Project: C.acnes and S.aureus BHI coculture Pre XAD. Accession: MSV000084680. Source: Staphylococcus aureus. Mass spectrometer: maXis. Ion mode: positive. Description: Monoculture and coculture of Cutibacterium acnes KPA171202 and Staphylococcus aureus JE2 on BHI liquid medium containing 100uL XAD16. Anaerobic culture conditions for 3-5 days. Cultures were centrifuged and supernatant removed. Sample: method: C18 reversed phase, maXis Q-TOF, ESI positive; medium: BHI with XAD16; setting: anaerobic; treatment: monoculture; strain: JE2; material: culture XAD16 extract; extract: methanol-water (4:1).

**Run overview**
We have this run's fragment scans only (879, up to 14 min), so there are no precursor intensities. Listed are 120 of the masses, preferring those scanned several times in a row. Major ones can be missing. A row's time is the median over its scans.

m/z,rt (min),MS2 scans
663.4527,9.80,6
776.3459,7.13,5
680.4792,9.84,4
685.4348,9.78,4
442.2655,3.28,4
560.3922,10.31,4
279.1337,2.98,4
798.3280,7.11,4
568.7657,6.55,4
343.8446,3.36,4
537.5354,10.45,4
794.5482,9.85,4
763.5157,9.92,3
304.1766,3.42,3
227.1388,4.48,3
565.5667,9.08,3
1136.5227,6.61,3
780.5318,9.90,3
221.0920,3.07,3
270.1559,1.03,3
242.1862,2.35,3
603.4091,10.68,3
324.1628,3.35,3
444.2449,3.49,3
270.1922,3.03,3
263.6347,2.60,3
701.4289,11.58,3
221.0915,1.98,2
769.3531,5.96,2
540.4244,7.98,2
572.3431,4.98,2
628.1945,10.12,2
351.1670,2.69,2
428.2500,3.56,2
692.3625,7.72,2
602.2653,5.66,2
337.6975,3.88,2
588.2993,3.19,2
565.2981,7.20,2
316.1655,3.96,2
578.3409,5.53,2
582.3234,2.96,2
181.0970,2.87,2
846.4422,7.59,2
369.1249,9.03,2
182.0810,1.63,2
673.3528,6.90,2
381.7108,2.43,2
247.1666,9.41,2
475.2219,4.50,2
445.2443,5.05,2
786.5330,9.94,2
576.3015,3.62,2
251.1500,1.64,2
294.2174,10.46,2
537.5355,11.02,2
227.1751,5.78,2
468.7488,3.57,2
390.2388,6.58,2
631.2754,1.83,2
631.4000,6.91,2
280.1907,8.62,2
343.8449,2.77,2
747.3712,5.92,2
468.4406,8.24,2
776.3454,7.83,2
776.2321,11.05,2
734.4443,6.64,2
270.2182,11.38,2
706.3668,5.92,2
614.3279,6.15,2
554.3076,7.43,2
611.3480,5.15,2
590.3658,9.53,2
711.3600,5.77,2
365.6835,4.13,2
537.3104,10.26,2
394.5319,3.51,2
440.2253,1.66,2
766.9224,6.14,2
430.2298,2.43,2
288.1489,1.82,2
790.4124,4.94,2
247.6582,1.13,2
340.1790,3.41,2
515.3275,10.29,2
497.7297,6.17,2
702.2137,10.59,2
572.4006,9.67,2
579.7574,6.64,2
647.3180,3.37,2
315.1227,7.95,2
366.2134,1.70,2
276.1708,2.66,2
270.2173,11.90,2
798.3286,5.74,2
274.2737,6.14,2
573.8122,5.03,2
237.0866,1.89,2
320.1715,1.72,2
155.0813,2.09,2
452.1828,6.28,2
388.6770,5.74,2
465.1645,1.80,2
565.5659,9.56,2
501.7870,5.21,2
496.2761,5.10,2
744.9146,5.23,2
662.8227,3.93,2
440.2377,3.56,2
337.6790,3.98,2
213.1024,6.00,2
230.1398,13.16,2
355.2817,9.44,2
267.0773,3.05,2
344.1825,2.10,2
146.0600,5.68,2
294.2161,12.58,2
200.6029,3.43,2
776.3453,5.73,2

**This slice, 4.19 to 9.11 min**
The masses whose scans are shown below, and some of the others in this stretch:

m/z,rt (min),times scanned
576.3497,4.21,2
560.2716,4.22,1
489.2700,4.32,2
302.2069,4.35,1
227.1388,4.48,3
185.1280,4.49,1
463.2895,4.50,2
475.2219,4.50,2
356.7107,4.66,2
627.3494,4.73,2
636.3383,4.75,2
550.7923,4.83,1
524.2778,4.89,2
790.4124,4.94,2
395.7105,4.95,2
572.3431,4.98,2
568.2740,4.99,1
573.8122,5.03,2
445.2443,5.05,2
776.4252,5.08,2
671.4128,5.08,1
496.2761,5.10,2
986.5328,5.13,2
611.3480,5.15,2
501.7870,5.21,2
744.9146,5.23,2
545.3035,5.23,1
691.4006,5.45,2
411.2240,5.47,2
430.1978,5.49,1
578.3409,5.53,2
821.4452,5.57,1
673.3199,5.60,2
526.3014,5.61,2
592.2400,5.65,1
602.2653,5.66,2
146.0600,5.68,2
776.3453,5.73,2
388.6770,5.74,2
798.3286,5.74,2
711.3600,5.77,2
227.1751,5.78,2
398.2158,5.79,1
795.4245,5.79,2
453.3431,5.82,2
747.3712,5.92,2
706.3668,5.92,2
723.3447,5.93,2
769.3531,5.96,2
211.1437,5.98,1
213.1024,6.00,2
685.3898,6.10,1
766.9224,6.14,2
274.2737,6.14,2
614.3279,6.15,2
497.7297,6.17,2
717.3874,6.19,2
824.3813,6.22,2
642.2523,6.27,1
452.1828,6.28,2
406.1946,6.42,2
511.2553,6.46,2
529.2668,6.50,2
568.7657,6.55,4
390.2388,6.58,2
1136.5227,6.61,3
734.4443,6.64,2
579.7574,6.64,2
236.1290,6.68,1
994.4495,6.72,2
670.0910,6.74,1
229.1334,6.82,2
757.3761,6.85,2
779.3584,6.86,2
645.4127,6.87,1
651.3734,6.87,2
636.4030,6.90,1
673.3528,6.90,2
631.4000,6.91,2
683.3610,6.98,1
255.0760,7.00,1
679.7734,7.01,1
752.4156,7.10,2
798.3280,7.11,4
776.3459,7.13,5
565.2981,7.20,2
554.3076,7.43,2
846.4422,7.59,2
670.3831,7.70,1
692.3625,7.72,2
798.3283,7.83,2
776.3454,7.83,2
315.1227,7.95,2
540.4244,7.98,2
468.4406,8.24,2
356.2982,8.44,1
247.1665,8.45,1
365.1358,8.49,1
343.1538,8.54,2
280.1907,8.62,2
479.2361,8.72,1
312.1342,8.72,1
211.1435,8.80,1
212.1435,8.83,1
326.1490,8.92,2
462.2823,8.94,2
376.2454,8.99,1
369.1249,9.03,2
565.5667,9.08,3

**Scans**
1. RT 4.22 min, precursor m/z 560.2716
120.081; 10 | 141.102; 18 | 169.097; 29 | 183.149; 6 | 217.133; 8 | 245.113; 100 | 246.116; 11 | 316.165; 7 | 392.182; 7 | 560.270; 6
Likely CC(N)C(=O)N1CCCC1C(=O)NC(Cc1ccccc1)C(=O)N1CCCC1C(=O)NC(CCC(=O)O)C(=O)O or a close isomer (C27H37N5O8, [M+H]+). (p = 0.76). Class: Polypeptides.
Peak assignments: 120.081: C8H10N+ | 141.102: C7H13N2O+ | 169.097: C8H13N2O2+ | 183.149: C10H19N2O+ | 217.133: C13H17N2O+ | 245.113: C10H17N2O5+ | 316.165: C17H22N3O3+ | 392.182: C19H26N3O6+ | 560.270: precursor

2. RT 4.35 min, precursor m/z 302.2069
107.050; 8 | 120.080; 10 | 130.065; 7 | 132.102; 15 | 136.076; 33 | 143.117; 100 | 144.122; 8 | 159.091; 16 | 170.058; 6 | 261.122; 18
Ion C14H28N3O4+, likely [M+H]+ of C14H27N3O4; structure open. (p = 0.89).
Peak assignments: 107.050: C7H7O+ | 120.080: C8H10N+ | 130.065: C9H8N+ | 132.102: C6H14NO2+ | 136.076: C8H10NO+ | 143.117: C7H15N2O+

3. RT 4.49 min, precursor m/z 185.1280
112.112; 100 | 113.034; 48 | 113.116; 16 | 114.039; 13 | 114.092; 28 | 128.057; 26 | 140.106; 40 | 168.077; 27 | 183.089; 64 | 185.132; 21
Ion formula probably C9H17N2O2+. A better scan would help confirm this.

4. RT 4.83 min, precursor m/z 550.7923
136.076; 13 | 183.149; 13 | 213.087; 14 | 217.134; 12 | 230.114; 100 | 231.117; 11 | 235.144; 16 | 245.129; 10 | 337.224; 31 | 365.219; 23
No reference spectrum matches. No confident formula. Fragments with one fitting formula: 136.076 C8H10NO+.

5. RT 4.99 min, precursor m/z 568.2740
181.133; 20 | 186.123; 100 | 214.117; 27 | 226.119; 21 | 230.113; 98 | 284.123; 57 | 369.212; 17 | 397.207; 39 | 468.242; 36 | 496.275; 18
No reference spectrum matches. No confident formula.

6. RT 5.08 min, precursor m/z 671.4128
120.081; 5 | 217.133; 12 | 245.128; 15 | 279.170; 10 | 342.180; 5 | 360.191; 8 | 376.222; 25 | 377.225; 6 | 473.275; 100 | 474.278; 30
[M+H]+ of C35H54N6O7; a weak lead is CC(C)CC(NC(=O)C(Cc1ccccc1)NC(=O)C1CCCN1C(=O)C1CCCN1C(=O)C(NC(=O)C(N)C(C)C)C(C)C)C(=O)O or something close to it. (p = 0.58). Class: Polypeptides.
Peak assignments: 120.081: C8H10N+ | 217.133: C13H17N2O+ | 245.128: C14H17N2O2+ | 279.170: C15H23N2O3+ | 342.180: C19H24N3O3+ | 360.191: C19H26N3O4+ | 473.275: C25H37N4O5+

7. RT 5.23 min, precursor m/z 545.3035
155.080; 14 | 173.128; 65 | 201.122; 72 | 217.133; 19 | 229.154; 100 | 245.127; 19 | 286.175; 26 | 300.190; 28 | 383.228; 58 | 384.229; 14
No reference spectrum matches. No confident formula.

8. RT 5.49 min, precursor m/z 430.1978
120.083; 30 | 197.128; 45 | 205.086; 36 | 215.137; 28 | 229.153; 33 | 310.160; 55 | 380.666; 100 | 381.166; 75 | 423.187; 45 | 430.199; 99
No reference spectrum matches. No confident formula.

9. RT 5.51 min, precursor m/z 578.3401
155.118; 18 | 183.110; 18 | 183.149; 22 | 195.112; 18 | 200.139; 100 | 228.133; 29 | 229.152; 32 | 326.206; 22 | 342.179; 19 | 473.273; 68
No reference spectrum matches. No confident formula. Fragments with one fitting formula: 155.118 C8H15N2O+.

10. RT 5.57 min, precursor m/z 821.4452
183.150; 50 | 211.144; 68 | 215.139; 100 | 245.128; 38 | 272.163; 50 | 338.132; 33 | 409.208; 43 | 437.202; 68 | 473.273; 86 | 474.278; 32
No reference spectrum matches. No confident formula.

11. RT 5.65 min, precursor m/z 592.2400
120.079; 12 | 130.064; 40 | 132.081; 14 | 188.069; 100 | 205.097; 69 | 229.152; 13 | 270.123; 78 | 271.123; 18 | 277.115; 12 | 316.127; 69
Ion formula probably C30H34N5O8+. (p = 0.57).
Ranked candidates: O=C(O)CCC(NC(=O)C(Cc1c[nH]c2ccccc12)NC(=O)C1CCC(=O)N1)C(=O)NC(Cc1ccccc1)C(=O)O as [M+H]+ (in silico) 6% | NC(CCC(=O)O)C(=O)NC(Cc1c[nH]c2ccccc12)C(=O)NC(CCC(=O)O)C(=O)NC(Cc1ccccc1)C(=O)O as [M+H-H2O]+ (in silico) 4% | not listed 90%
Peak assignments: 130.064: C9H8N+ | 132.081: C9H10N+ | 188.069: C9H8N4O+• | 205.097: C11H13N2O2+ | 270.123: C15H16N3O2+ | 271.123: C19H15N2+ | 277.115: C9H17N4O6+ | 316.127: C13H20N2O7+•

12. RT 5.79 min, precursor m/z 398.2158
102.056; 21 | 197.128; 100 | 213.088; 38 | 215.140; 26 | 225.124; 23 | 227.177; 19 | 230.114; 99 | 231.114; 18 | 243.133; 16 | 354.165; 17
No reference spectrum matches. No confident formula.

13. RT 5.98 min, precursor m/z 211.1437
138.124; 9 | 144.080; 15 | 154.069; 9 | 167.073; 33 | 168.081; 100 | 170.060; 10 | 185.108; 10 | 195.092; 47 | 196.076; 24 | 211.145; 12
Ion formula probably C11H19N2O2+. This spectrum alone may not be enough to confirm it. Much of the strong signal is not assigned to this ion.

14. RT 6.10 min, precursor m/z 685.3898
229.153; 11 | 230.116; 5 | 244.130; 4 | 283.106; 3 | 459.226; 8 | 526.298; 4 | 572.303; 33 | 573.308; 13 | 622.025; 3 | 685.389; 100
Ion formula C33H54N6NaO8+; adduct and structure open. This ion alone may not settle the call.

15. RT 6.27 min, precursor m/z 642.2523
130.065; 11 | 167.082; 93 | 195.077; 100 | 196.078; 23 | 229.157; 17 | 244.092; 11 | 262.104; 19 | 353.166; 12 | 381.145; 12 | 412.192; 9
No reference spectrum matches. No confident formula. Fragments with one fitting formula: 130.065 C9H8N+.

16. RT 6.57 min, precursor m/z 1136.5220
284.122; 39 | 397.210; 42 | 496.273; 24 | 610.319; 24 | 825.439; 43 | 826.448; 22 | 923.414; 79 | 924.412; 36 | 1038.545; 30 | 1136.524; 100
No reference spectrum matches. No confident formula. Mass differences fit H3PO4 to 1038.545.

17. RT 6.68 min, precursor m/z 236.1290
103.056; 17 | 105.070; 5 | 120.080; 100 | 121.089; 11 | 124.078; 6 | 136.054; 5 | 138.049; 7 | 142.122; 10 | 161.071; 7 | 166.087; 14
Tentatively Phe-C4:0, CCCC(=O)NC(Cc1ccccc1)C(=O)O (C13H17NO3, [M+H]+). (p = 0.56). Class: Carboxylic acids and derivatives.
Ranked candidates for C13H17NO3 [M+H]+: Phe-C4:0, CCCC(=O)NC(Cc1ccccc1)C(=O)O 56% | 2-(2-methylpropanoylamino)-3-phenylpropanoic acid, CC(C)C(=O)NC(Cc1ccccc1)C(=O)O 6% | not listed 38%
Peak assignments: 105.070: C8H9+ | 120.080: C8H10N+ | 121.089: C8H11N+• | 166.087: C9H12NO2+

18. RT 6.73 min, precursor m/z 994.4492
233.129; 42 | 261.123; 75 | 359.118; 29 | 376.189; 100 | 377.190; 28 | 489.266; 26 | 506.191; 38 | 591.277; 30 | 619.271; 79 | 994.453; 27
Ion formula probably C47H64N9O15+. (p = 0.61).
Peak assignments: 233.129: C13H17N2O2+ | 261.123: C14H17N2O3+ | 994.453: precursor

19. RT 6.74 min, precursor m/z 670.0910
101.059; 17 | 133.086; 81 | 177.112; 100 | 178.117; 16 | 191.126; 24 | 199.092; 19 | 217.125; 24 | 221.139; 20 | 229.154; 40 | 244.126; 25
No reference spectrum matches. No confident formula. Fragments with one fitting formula: 133.086 C6H13O3+. Often a marker: 133.086 (polyethylene glycol unit); isomers are possible.

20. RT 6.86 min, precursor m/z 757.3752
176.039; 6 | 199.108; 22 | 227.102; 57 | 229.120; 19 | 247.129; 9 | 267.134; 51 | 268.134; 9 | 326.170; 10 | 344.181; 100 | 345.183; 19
Ion formula probably C37H53N6O11+. (p = 0.78).
Peak assignments: 199.108: C9H15N2O3+ | 227.102: C10H15N2O4+ | 229.120: C11H13N6+ | 247.129: C10H19N2O5+ | 267.134: C13H19N2O4+ | 326.170: C15H24N3O5+ | 344.181: C15H26N3O6+

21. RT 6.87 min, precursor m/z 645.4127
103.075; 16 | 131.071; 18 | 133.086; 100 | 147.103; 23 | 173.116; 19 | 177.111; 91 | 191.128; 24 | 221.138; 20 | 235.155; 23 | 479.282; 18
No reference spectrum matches. No confident formula. Fragments with one fitting formula: 133.086 C6H13O3+, 103.075 C5H11O2+. Often a marker: 133.086 (polyethylene glycol unit); isomers are possible.

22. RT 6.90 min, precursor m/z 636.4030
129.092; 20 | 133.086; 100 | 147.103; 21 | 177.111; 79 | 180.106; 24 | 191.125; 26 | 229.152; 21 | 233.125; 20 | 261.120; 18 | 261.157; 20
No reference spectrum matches. No confident formula. Fragments with one fitting formula: 133.086 C6H13O3+. Often a marker: 133.086 (polyethylene glycol unit); isomers are possible.

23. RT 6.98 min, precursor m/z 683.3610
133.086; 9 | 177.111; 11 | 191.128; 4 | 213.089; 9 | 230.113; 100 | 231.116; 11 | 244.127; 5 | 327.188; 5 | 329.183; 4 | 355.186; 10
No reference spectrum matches. No confident formula.

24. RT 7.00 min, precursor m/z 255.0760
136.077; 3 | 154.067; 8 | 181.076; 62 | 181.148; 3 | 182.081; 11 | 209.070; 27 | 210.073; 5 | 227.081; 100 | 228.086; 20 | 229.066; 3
Ion formula probably C14H11N2O3+. This spectrum alone may not be enough to confirm it. (p = 0.61).
Ranked candidates for C14H10N2O3 [M+H]+: 9H-Pyrido(3,4-b)indole-3-carboxylic acid, 1-acetyl-, CC(=O)c1nc(C(=O)O)cc2c1[nH]c1ccccc12 8% | O=C(O)c1cc2c([nH]c3ccccc32)c(C=CO)n1 (in silico) 3% | not listed 89%
Peak assignments: 181.076: C12H9N2+ | 227.081: C13H11N2O2+

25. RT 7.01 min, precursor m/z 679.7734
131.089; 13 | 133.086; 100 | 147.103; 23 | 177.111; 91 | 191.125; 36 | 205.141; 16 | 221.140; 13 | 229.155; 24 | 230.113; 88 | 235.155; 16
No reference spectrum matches. No confident formula.

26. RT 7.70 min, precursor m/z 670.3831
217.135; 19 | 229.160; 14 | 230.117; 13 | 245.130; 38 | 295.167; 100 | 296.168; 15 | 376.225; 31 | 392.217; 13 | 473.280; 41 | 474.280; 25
Ion C35H52N5O8+, likely [M+H]+ of C35H51N5O8; structure open. A better scan would help confirm this. (p = 0.73).
Peak assignments: 230.117: C12H14N4O+• | 295.167: C18H21N3O+• | 392.217: C20H30N3O5+ | 473.280: C30H37N2O3+

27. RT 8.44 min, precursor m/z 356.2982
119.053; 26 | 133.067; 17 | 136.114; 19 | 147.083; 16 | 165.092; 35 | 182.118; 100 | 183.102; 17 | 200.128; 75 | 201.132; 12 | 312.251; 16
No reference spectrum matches. No confident formula.

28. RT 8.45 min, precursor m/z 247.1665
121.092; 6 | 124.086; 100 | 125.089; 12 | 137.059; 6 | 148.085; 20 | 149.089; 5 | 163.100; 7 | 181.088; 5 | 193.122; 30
Ion formula probably C12H19N6+. A better scan would help confirm this. (p = 0.73).
Peak assignments: 124.086: C6H10N3+

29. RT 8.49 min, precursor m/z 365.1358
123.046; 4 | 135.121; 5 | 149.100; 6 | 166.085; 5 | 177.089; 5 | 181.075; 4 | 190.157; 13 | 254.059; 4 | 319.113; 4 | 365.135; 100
Ion formula probably C20H22NaO5+. A better scan would help confirm this.

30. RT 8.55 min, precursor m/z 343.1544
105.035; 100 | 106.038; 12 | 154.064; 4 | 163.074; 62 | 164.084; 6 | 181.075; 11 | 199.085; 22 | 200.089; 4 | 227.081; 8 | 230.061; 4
Ion formula C20H23O5+; adduct and structure open. A better scan would help confirm this.

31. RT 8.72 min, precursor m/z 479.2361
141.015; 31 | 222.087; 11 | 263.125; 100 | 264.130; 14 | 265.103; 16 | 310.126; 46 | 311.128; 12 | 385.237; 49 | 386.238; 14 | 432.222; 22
Ion formula probably C22H36N2NaO8+. (p = 0.77).
Peak assignments: 263.125: C13H20NaO4+ | 265.103: C9H17N2O7+ | 310.126: C13H21NNaO6+ | 432.222: C21H33N2NaO6+•

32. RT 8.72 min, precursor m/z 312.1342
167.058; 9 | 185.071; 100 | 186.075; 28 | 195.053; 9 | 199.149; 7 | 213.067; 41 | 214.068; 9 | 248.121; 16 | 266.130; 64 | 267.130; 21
Ion C17H18N3O3+, likely [M+H]+ of C17H17N3O3; structure open. A better scan would help confirm this. (p = 0.93).
Ranked candidates for C17H17N3O3 [M+H]+: CC(C)C(NC(=O)c1cc2c(cn1)[nH]c1ccccc12)C(=O)O 28% | CC(C)C(NC(=O)c1nccc2c1[nH]c1ccccc12)C(=O)O (in silico) 8% | not listed 64%
Peak assignments: 185.071: C11H9N2O+ | 213.067: C12H9N2O2+

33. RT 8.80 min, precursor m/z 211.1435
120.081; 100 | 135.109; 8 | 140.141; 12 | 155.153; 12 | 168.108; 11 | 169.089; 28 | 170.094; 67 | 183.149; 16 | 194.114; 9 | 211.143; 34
Ion formula C11H19N2O2+; adduct and structure open.

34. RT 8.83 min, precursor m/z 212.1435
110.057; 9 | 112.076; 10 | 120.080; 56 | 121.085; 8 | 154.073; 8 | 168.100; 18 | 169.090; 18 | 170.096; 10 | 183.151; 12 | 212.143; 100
Ion formula C15H18N+; adduct and structure open. A better scan would help confirm this.

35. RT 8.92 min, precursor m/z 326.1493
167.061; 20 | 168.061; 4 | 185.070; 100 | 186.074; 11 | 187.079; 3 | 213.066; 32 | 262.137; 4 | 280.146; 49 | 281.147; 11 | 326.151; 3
[M+H]+ of C18H19N3O3; a weak lead is CC(C)CC(NC(=O)c1cc2c(cn1)[nH]c1ccccc12)C(=O)O or something close to it. (p = 0.52). Class: Carboxylic acids and derivatives.
Peak assignments: 167.061: C11H7N2+ | 185.070: C11H9N2O+ | 213.066: C12H9N2O2+ | 326.151: precursor

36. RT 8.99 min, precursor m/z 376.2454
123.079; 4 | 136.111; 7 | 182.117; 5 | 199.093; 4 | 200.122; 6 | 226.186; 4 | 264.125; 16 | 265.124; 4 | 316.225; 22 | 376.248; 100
Ion formula probably C20H35NNaO4+.

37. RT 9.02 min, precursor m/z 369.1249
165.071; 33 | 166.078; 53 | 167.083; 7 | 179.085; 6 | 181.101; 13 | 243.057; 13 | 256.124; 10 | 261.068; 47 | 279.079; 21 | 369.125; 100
Ion C21H22O4P+, likely [M+H]+ of C21H21O4P; structure open. (p = 1.00). Class: Organic phosphoric acids and derivatives.
Ranked candidates for C21H21O4P [M+H]+: Tri-o-tolyl phosphate, Cc1ccccc1OP(=O)(Oc1ccccc1C)Oc1ccccc1C 21% | Tris(4-methylphenyl) phosphate, Cc1ccc(OP(=O)(Oc2ccc(C)cc2)Oc2ccc(C)cc2)cc1 15% | Tri-m-Tolyl Phosphate, Cc1cccc(OP(=O)(Oc2cccc(C)c2)Oc2cccc(C)c2)c1 11% | Cc1ccc(OP(=O)(Oc2cccc(C)c2)Oc2cccc(C)c2)cc1 3% | not listed 50%
Peak assignments: 165.071: C13H9+ | 166.078: C13H10+• | 179.085: C14H11+ | 181.101: C14H13+ | 256.124: C20H16+• | 261.068: C14H14O3P+ | 279.079: C14H16O4P+ | 369.125: precursor

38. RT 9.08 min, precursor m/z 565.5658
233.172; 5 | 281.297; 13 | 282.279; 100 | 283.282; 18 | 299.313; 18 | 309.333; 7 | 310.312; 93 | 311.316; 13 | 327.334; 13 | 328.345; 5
Ion formula C36H73N2O2+; adduct and structure open. A better scan would help confirm this.

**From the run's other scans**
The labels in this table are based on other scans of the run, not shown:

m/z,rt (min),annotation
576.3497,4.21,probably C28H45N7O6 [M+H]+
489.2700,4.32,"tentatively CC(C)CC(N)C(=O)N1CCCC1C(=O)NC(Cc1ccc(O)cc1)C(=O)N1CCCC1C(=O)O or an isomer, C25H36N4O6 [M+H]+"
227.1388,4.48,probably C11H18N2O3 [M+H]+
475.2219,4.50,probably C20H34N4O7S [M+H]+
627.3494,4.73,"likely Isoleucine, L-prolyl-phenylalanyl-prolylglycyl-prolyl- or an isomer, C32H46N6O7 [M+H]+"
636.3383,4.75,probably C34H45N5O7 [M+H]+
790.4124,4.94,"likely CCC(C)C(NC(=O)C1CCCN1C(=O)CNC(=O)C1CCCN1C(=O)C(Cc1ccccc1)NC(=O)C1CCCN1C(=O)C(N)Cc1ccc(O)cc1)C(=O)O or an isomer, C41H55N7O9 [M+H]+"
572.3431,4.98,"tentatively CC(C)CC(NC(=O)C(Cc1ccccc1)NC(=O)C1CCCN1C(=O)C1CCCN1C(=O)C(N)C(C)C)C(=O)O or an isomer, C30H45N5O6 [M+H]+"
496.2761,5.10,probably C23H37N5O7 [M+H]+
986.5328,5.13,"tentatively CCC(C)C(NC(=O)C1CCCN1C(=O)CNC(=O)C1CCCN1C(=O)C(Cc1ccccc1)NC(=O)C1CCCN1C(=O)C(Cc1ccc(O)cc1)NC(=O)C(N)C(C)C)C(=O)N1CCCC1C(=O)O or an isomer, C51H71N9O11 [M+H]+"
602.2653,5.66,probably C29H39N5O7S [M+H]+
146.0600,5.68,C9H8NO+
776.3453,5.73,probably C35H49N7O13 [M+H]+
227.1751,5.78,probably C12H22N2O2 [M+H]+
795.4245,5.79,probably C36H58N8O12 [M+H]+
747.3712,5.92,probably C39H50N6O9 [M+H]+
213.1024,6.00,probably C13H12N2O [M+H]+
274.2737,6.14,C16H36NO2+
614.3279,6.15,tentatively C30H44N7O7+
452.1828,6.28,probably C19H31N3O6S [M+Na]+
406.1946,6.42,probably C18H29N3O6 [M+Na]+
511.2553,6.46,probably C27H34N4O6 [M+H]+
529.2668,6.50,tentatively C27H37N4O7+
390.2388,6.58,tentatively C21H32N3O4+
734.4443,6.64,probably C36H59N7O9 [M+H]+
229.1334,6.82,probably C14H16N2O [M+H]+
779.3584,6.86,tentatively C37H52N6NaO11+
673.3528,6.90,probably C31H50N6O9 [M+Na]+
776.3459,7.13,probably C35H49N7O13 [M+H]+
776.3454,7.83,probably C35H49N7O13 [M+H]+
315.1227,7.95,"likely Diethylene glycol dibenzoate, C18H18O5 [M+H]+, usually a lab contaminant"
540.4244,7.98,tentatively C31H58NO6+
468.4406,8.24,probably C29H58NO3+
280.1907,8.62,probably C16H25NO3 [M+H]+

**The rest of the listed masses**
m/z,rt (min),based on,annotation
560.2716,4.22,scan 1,"likely CC(N)C(=O)N1CCCC1C(=O)NC(Cc1ccccc1)C(=O)N1CCCC1C(=O)NC(CCC(=O)O)C(=O)O or an isomer, C27H37N5O8 [M+H]+"
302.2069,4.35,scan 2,probably C14H27N3O4 [M+H]+
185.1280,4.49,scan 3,tentatively C9H17N2O2+
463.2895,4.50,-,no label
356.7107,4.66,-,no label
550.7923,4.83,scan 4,no label
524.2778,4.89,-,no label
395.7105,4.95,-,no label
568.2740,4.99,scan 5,no label
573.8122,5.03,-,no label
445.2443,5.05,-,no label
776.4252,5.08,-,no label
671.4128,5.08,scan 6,"tentatively CC(C)CC(NC(=O)C(Cc1ccccc1)NC(=O)C1CCCN1C(=O)C1CCCN1C(=O)C(NC(=O)C(N)C(C)C)C(C)C)C(=O)O or an isomer, C35H54N6O7 [M+H]+"
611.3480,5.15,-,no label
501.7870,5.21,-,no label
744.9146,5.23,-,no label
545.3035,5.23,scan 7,no label
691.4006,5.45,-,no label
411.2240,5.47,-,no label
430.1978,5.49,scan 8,no label
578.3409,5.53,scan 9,no label
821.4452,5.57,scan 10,no label
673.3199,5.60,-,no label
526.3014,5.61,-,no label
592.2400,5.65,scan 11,tentatively C30H34N5O8+
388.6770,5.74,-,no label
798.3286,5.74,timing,probably [M+Na]+ of the molecule that gives 776.3453 (C35H49N7O13)
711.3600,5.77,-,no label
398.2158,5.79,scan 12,no label
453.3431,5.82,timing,probably [2M+H]+ of the molecule that gives 227.1751 (C12H22N2O2)
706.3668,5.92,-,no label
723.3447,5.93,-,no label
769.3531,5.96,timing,probably [M+Na]+ of the molecule that gives 747.3712 (C39H50N6O9)
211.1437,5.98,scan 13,tentatively C11H19N2O2+ (the spectrum may be mixed)
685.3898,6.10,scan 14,probably C33H54N6NaO8+
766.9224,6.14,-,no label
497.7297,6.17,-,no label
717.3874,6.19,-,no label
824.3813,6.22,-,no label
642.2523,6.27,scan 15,no label
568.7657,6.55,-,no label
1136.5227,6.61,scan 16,no label
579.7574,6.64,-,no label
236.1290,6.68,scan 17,"tentatively Phe-C4:0, C13H17NO3 [M+H]+"
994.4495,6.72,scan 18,tentatively C47H64N9O15+
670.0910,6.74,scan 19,no label
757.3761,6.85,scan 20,tentatively C37H53N6O11+
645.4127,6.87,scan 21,no label
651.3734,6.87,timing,probably [M+H]+ of the molecule that gives 673.3528 (C31H50N6O9)
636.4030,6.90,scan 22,no label
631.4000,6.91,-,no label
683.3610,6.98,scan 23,no label
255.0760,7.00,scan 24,tentatively C14H11N2O3+
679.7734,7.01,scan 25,no label
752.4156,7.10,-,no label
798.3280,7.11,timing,probably [M+Na]+ of the molecule that gives 776.3459 (C35H49N7O13)
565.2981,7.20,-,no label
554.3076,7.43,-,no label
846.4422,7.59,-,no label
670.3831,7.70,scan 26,probably C35H51N5O8 [M+H]+
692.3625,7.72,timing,probably [M+Na]+ of the molecule that gives 670.3831 (C35H51N5O8)
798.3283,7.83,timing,probably [M+Na]+ of the molecule that gives 776.3454 (C35H49N7O13)
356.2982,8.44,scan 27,no label
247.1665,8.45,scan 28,tentatively C12H19N6+
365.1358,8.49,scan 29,tentatively C20H22NaO5+
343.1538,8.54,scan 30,probably C20H23O5+
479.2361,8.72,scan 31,tentatively C22H36N2NaO8+
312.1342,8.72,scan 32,probably C17H17N3O3 [M+H]+
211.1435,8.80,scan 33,probably C11H19N2O2+
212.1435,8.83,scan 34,probably C15H18N+
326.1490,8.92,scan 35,"tentatively CC(C)CC(NC(=O)c1cc2c(cn1)[nH]c1ccccc12)C(=O)O or an isomer, C18H19N3O3 [M+H]+"
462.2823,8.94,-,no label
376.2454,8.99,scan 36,tentatively C20H35NNaO4+
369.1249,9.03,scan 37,probably C21H21O4P [M+H]+
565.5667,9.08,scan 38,probably C36H73N2O2+

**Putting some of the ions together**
- At 5.73 min, 2 masses probably come from one molecule, C35H49N7O13: 776.3453 [M+H]+ and 798.3286 [M+Na]+.
- At 5.78 min, 2 masses probably come from one molecule, C12H22N2O2: 227.1751 [M+H]+ and 453.3431 [2M+H]+.
- At 5.92 min, 2 masses probably come from one molecule, C39H50N6O9: 747.3712 [M+H]+ and 769.3531 [M+Na]+.
- At 6.90 min, 2 masses probably come from one molecule, C31H50N6O9: 673.3528 [M+Na]+ and 651.3734 [M+H]+.
- At 7.13 min, 2 masses probably come from one molecule, C35H49N7O13: 776.3459 [M+H]+ and 798.3280 [M+Na]+.
- At 7.70 min, 2 masses probably come from one molecule, C35H51N5O8: 670.3831 [M+H]+ and 692.3625 [M+Na]+.
- At 7.83 min, 2 masses probably come from one molecule, C35H49N7O13: 776.3454 [M+H]+ and 798.3283 [M+Na]+.